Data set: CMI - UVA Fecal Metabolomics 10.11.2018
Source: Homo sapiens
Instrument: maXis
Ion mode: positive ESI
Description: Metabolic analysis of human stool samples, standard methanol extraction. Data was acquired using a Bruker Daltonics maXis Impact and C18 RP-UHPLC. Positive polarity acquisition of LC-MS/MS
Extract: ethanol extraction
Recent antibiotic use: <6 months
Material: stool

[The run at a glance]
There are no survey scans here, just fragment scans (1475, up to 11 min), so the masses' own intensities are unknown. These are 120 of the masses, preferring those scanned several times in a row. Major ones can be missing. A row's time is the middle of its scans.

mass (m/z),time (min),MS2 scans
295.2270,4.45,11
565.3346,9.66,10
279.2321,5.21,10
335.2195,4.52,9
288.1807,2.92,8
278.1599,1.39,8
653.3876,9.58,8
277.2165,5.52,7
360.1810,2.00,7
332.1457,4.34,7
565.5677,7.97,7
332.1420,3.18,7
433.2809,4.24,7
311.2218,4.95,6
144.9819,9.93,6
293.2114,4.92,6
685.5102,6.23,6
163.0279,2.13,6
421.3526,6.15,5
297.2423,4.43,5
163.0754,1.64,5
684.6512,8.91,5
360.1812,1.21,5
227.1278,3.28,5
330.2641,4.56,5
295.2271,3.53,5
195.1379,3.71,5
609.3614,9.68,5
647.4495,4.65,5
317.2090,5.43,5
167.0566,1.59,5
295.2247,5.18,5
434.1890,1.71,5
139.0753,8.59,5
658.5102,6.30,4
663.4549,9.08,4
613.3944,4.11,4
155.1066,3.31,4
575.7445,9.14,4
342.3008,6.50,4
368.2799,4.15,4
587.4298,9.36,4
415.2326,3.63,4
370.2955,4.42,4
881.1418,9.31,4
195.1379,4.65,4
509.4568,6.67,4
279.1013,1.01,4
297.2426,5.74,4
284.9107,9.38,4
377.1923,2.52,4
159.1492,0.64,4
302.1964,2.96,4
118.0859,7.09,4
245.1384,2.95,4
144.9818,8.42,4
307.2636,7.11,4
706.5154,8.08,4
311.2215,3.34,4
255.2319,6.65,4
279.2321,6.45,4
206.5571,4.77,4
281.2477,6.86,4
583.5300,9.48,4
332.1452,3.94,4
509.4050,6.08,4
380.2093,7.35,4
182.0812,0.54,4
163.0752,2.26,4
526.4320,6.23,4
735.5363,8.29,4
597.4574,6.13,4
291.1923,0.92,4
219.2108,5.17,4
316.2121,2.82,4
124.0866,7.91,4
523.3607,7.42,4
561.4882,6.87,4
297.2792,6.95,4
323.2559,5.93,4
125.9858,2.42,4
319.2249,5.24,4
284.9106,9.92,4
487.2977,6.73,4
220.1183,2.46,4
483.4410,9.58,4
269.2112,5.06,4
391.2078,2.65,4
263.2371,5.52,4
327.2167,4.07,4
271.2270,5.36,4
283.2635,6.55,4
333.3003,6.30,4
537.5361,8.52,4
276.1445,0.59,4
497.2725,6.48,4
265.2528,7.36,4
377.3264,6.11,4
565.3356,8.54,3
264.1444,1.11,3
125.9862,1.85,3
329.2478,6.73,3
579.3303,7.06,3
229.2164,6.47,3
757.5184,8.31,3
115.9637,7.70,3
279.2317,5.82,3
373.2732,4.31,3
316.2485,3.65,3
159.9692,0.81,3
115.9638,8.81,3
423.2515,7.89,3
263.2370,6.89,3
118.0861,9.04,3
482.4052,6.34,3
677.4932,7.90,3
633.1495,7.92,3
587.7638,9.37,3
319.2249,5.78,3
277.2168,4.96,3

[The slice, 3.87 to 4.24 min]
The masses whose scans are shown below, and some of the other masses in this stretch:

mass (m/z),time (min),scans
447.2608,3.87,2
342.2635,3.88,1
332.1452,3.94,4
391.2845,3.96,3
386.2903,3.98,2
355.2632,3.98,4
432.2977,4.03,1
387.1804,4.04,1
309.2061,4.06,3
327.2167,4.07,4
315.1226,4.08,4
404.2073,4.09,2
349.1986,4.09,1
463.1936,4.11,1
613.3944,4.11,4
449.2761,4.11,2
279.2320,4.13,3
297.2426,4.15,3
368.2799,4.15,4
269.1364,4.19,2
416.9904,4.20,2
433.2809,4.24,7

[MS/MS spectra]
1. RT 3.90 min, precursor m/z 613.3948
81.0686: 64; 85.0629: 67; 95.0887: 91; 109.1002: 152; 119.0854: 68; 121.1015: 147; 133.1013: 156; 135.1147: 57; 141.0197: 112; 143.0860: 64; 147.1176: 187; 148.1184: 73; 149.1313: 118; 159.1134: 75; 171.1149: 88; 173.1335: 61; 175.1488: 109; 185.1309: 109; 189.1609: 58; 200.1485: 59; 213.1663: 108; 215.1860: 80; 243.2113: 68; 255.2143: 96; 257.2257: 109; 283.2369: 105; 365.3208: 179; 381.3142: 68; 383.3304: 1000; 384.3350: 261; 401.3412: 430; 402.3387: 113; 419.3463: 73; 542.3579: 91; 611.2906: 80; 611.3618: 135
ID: The ion is C33H57O10+. Confidence 0.98.
Peak formulas, by exact mass: 109.1002: C8H13+; 119.0854: C9H11+; 121.1015: C9H13+; 133.1013: C10H13+; 143.0860: C11H11+; 149.1313: C11H17+; 257.2257: C19H29+; 383.3304: C27H43O+; 401.3412: C27H45O2+

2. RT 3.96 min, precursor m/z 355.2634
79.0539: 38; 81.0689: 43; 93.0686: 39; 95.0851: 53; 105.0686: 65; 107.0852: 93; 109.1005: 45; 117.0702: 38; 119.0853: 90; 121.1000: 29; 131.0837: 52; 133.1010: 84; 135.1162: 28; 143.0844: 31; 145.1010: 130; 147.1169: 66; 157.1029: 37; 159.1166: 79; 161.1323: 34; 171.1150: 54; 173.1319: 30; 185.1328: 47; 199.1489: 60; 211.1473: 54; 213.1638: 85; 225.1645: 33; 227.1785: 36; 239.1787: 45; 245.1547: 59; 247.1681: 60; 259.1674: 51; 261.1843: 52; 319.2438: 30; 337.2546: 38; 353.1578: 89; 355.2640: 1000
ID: The ion is C24H35O2+. Confidence 1.00. Likely class: Steroids and steroid derivatives.
Peak formulas, by exact mass: 79.0539: C6H7+; 81.0689: C6H9+; 95.0851: C7H11+; 105.0686: C8H9+; 107.0852: C8H11+; 109.1005: C8H13+; 117.0702: C9H9+; 119.0853: C9H11+; 121.1000: C9H13+; 133.1010: C10H13+; 135.1162: C10H15+; 143.0844: C11H11+; 145.1010: C11H13+; 147.1169: C11H15+; 159.1166: C12H15+ (loss of C12H20O2); 161.1323: C12H17+ (loss of C12H18O2); 173.1319: C13H17+ (loss of C11H18O2); 185.1328: C14H17+ (loss of C10H18O2); 211.1473: C16H19+ (loss of C8H16O2); 213.1638: C16H21+ (loss of C8H14O2); 227.1785: C17H23+ (loss of C7H12O2); 239.1787: C18H23+ (loss of C6H12O2); 247.1681: C16H23O2+ (loss of C8H12); 261.1843: C17H25O2+ (loss of C7H10); 355.2640: precursor

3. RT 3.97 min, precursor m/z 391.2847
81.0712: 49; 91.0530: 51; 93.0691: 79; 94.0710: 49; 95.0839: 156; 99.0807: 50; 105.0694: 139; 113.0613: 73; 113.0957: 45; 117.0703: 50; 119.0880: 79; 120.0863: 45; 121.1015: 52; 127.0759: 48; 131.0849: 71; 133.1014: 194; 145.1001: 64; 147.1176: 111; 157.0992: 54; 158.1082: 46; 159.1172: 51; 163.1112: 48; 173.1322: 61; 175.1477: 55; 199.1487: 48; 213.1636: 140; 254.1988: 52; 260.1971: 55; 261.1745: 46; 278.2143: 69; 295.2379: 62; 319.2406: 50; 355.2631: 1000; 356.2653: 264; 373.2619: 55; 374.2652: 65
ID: The ion is C24H39O4+. Confidence 1.00. Likely class: Steroids and steroid derivatives.
Peak formulas, by exact mass: 93.0691: C7H9+; 99.0807: C6H11O+; 105.0694: C8H9+; 113.0957: C7H13O+; 117.0703: C9H9+; 121.1015: C9H13+; 127.0759: C7H11O2+; 131.0849: C10H11+; 133.1014: C10H13+; 145.1001: C11H13+; 159.1172: C12H15+; 163.1112: C11H15O+; 173.1322: C13H17+; 175.1477: C13H19+; 213.1636: C16H21+ (loss of C8H18O4); 319.2406: C24H31+; 355.2631: C24H35O2+ (loss of 2 H2O)
Candidates for C24H38O4 [M+H]+, with the chance of each: Apocholic acid, CC(CCC(=O)O)C1CCC2=C3CCC4CC(O)CCC4(C)C3CC(O)C21C 0.07; 3beta,6beta-Dihydroxychol-4-en-24-oic Acid, CC(CCC(=O)O)C1CCC2C3CC(O)C4=CC(O)CCC4(C)C3CCC12C 0.05; 3a,7k-chenodeoxy-cholic-acid, CC(CCC(=O)O)C1CCC2C3C(=O)CC4CC(O)CCC4(C)C3CCC12C 0.03; other 0.85

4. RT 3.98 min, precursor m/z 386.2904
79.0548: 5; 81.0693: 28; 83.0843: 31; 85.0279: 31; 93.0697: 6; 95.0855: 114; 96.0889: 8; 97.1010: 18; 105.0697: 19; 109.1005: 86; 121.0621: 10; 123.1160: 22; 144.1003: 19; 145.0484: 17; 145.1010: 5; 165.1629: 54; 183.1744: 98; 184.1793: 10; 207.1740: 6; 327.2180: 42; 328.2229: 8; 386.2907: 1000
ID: The ion is C21H40NO5+. Confidence 1.00.
Peak formulas, by exact mass: 79.0548: C6H7+; 81.0693: C6H9+; 85.0279: C4H5O2+; 93.0697: C7H9+; 95.0855: C7H11+; 97.1010: C7H13+; 105.0697: C8H9+; 109.1005: C8H13+; 123.1160: C9H15+; 145.0484: C6H9O4+; 165.1629: C12H21+; 183.1744: C12H23O+; 207.1740: C14H23O+ (loss of C7H17NO4); 386.2907: precursor

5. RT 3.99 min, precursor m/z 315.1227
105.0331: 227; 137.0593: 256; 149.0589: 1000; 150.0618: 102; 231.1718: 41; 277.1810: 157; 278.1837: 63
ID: [M+H]+ of C18H18O5; a weak lead is Diethylene glycol dibenzoate, O=C(OCCOCCOC(=O)c1ccccc1)c1ccccc1 or something close to it. Confidence 0.67.
Peak formulas, by exact mass: 105.0331: C7H5O+; 137.0593: C8H9O2+ (loss of C10H10O3); 149.0589: C9H9O2+ (loss of C9H10O3)
Candidates for C18H18O5 [M+H]+, with the chance of each: Diethylene glycol dibenzoate, O=C(OCCOCCOC(=O)c1ccccc1)c1ccccc1 0.45; other 0.55

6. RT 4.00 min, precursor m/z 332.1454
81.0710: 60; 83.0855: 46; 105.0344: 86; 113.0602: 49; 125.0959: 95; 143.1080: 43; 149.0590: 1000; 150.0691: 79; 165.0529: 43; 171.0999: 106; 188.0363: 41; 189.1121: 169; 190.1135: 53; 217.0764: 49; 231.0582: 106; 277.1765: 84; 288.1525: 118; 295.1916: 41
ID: Tentative composition C19H20F2NO2+. Confidence 0.55.
Peak formulas, by exact mass: 83.0855: C6H11+; 105.0344: C4H6FO2+; 113.0602: C6H9O2+; 125.0959: C8H13O+; 149.0590: C9H9O2+ (loss of C10H11F2N)

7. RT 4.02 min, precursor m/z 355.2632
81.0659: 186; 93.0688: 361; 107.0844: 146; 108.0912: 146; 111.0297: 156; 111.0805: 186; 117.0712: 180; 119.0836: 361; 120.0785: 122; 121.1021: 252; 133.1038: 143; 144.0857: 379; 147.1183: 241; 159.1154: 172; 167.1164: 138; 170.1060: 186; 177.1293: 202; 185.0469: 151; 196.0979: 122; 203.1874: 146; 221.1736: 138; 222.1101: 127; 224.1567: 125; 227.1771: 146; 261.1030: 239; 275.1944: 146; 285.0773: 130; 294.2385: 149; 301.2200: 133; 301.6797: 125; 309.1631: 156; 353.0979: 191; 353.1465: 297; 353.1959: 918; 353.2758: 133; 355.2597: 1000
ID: Small ions: 111.0805 C7H11O+.

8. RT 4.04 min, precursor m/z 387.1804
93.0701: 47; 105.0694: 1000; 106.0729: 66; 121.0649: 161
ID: Tentatively Cc1ccc(C2OC3COC(c4ccc(C)cc4)OC3C(C(O)CO)O2)cc1 (C22H26O6, [M+H]+). Confidence 0.51.
Peak formulas, by exact mass: 93.0701: C7H9+; 105.0694: C8H9+; 121.0649: C8H9O+
Candidates for C22H26O6 [M+H]+, with the chance of each: Cc1ccc(C2OC3COC(c4ccc(C)cc4)OC3C(C(O)CO)O2)cc1 0.51; Cc1ccc(C2OCC(C3OC(c4ccc(C)cc4)OC3C(O)CO)O2)cc1 0.05; Cc1ccc(C2OCC(C(O)C(O)C3COC(c4ccc(C)cc4)O3)O2)cc1 0.04; other 0.40

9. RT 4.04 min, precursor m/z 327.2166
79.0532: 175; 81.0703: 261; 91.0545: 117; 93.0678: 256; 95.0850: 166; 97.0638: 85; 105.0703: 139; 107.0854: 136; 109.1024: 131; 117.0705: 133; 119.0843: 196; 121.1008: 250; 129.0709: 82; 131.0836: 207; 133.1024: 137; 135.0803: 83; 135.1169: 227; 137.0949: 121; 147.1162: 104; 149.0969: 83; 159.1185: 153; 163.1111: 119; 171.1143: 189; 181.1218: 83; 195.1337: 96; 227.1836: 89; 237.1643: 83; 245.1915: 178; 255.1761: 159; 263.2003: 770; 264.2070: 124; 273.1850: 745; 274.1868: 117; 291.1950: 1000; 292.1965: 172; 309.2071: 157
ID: Ion C18H31O5+, likely [M+H]+ of C18H30O5; structure open. Confidence 0.83.
Peak formulas, by exact mass: 79.0532: C6H7+; 81.0703: C6H9+; 91.0545: C7H7+; 95.0850: C7H11+; 97.0638: C6H9O+; 105.0703: C8H9+; 107.0854: C8H11+; 117.0705: C9H9+; 119.0843: C9H11+; 121.1008: C9H13+; 135.0803: C9H11O+ (loss of C9H20O4); 135.1169: C10H15+ (loss of C8H16O5); 137.0949: C9H13O+ (loss of C9H18O4); 147.1162: C11H15+ (loss of C7H16O5); 163.1111: C11H15O+ (loss of C7H16O4); 181.1218: C11H17O2+ (loss of C7H14O3); 263.2003: C17H27O2+ (loss of CH2O2 + H2O); 264.2070: C17H28O2+•; 273.1850: C18H25O2+ (loss of 3 H2O); 291.1950: C18H27O3+ (loss of 2 H2O)

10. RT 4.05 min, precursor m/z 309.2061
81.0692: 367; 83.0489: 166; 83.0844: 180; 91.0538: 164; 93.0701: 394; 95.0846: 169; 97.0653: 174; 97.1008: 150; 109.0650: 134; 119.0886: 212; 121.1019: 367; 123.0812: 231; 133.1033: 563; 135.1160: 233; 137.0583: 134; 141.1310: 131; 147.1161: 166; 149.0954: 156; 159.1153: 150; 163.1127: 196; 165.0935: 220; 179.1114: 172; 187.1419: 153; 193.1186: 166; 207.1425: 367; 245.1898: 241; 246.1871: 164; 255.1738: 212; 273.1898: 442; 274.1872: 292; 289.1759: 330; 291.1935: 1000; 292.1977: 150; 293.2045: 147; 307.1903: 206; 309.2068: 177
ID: Elutes with scan 9, and together they fit one molecule, C18H30O5, as [M+H]+ there and [M+H-H2O]+ here. The ion is then C18H29O4+.

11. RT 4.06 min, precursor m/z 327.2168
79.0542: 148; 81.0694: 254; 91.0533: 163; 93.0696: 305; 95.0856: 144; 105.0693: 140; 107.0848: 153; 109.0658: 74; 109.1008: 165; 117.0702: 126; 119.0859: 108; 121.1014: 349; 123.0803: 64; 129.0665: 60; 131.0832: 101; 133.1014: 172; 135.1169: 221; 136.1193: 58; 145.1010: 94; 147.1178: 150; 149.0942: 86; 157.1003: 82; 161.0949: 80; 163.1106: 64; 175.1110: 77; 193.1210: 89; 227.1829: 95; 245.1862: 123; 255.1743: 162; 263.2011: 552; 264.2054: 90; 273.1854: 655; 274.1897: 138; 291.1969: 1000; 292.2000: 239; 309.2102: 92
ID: Ion C18H31O5+, likely [M+H]+ of C18H30O5; structure open.

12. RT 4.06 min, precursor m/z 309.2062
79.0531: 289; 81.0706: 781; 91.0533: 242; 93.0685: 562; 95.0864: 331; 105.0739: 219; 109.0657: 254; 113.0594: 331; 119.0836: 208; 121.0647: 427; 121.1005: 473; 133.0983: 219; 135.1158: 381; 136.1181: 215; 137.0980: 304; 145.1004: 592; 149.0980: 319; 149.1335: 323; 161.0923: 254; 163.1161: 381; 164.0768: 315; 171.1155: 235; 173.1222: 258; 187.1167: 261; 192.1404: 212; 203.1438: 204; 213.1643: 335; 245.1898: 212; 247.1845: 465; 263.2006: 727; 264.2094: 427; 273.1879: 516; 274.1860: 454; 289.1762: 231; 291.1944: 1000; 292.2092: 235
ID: Appears at about the same time as scan 9, and together they fit one molecule, C18H30O5, as [M+H]+ there and [M+H-H2O]+ here. So this ion is probably C18H29O4+.

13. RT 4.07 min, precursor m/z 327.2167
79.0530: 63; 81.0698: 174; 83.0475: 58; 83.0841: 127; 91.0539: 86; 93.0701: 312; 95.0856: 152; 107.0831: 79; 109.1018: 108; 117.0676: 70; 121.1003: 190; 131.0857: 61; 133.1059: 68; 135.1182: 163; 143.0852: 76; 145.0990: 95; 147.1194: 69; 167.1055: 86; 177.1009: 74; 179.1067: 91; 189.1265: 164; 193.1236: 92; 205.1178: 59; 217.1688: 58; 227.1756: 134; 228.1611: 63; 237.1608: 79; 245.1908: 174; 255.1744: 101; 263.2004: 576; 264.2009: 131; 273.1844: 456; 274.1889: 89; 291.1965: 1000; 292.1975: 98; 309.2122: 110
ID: The ion is C18H31O5+. This scan alone may not settle the call. Confidence 0.96.
Peak formulas, by exact mass: 81.0698: C6H9+; 91.0539: C7H7+; 93.0701: C7H9+; 95.0856: C7H11+; 109.1018: C8H13+; 121.1003: C9H13+; 131.0857: C10H11+; 143.0852: C11H11+; 167.1055: C10H15O2+ (loss of C8H16O3); 179.1067: C11H15O2+ (loss of C7H16O3); 255.1744: C18H23O+; 263.2004: C17H27O2+ (loss of CH2O2 + H2O); 273.1844: C18H25O2+ (loss of 3 H2O)

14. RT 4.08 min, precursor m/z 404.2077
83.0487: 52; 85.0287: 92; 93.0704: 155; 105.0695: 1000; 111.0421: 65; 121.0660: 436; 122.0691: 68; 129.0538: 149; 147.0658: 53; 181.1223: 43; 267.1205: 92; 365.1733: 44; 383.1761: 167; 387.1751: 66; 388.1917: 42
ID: Comes out with scan 8, and the two masses fit one molecule, C22H26O6, as [M+H]+ there and [M+NH4]+ here. From this scan alone: Ion C23H26N5O2+, likely [M+H]+ of C23H25N5O2; structure open. This scan alone may not settle the call. Confidence 0.82.
Peak formulas, by exact mass: 83.0487: C5H7O+; 85.0287: C4H5O2+; 93.0704: C7H9+; 105.0695: C8H9+; 147.0658: C7H7N4+; 181.1223: C11H17O2+

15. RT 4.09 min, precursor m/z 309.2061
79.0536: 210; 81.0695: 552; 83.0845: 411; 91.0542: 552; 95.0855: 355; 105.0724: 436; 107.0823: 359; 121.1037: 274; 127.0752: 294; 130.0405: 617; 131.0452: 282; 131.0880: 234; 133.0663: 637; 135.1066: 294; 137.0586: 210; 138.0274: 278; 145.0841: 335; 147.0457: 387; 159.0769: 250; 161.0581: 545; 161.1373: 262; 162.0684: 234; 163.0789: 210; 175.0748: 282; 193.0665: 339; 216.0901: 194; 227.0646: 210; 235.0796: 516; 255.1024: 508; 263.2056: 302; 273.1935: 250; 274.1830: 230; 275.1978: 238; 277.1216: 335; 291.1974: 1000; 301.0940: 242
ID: Elutes with scan 9, and together they fit one molecule, C18H30O5, as [M+H]+ there and [M+H-H2O]+ here. The ion is then C18H29O4+.

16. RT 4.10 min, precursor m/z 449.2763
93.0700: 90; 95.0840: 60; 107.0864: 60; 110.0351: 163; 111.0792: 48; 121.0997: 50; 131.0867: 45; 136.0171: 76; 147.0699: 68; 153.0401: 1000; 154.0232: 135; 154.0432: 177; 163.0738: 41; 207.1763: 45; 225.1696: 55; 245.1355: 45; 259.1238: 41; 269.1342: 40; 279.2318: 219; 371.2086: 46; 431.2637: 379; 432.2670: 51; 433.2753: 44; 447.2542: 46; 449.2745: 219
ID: Losses from the precursor: H2O to 431.2637. Small ions: 93.0700 C7H9+.

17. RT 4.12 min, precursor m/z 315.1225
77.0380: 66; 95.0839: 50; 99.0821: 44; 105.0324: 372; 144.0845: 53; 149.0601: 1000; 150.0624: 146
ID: Tentatively Diethylene glycol dibenzoate, O=C(OCCOCCOC(=O)c1ccccc1)c1ccccc1 (C18H18O5, [M+H]+). This scan alone may not settle the call. Confidence 0.54.
Peak formulas, by exact mass: 77.0380: C6H5+; 105.0324: C7H5O+; 149.0601: C9H9O2+ (loss of C9H10O3)
Candidates for C18H18O5 [M+H]+, with the chance of each: Diethylene glycol dibenzoate, O=C(OCCOCCOC(=O)c1ccccc1)c1ccccc1 0.54; other 0.46

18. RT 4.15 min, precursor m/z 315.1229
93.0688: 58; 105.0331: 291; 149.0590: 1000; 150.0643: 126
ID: The ion is C18H19O5+. This scan alone may not settle the call. Confidence 0.97.
Peak formulas, by exact mass: 93.0688: C7H9+; 105.0331: C7H5O+; 149.0590: C9H9O2+ (loss of C9H10O3)
Candidates for C18H18O5 [M+H]+, with the chance of each: Diethylene glycol dibenzoate, O=C(OCCOCCOC(=O)c1ccccc1)c1ccccc1 0.19; other 0.81

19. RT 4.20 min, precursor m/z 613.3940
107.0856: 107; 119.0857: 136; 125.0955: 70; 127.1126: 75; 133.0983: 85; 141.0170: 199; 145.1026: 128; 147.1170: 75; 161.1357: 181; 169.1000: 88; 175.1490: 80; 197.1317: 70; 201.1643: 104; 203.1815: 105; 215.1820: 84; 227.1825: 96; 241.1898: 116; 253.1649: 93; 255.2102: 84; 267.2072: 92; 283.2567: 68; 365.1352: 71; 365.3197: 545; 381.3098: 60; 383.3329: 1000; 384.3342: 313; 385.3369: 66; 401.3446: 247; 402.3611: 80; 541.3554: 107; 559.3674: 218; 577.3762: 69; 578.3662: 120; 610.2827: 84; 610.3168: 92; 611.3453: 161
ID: The ion is C33H57O10+. This scan alone may not settle the call.

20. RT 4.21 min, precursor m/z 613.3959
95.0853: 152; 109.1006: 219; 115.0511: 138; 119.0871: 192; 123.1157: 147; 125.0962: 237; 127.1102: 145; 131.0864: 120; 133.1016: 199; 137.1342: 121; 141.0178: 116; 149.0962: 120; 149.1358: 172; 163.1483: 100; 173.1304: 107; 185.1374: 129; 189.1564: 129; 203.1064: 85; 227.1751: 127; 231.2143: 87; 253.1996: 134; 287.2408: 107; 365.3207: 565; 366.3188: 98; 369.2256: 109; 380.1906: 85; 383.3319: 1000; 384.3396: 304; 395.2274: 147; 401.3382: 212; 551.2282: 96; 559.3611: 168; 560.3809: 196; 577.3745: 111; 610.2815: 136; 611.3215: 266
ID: The ion is C33H57O10+. This scan alone may not settle the call.

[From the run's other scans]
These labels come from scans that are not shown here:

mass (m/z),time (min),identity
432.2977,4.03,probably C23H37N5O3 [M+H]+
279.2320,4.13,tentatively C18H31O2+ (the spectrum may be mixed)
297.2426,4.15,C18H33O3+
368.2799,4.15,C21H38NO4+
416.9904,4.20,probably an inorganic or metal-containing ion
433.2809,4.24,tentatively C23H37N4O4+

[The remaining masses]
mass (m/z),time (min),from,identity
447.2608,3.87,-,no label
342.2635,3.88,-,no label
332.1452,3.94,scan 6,tentatively C19H20F2NO2+
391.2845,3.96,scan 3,C24H39O4+
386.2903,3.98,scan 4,C21H40NO5+
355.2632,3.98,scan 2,C24H35O2+
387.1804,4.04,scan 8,"tentatively Cc1ccc(C2OC3COC(c4ccc(C)cc4)OC3C(C(O)CO)O2)cc1, C22H26O6 [M+H]+"
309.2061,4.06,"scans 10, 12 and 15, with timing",probably [M+H-H2O]+ of the molecule that gives 327.2167 (C18H30O5)
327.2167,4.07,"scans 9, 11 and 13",probably C18H30O5 [M+H]+
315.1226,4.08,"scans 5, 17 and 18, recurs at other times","tentatively Diethylene glycol dibenzoate or an isomer, C18H18O5 [M+H]+, usually a lab contaminant (perhaps background, or a peak's tail)"
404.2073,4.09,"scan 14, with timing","probably C23H25N5O2 [M+H]+, though it may just be [M+NH4]+ of the molecule that gives 387.1804 (C22H26O6)"
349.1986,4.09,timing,probably [M+Na]+ of the molecule that gives 327.2167 (C18H30O5)
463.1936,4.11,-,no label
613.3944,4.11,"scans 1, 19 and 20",C33H57O10+
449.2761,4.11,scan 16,no label
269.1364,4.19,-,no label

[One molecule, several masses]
- At 4.07 min, 3 masses probably come from one molecule, C18H30O5: 327.2167 [M+H]+, 349.1986 [M+Na]+ and 309.2061 [M+H-H2O]+.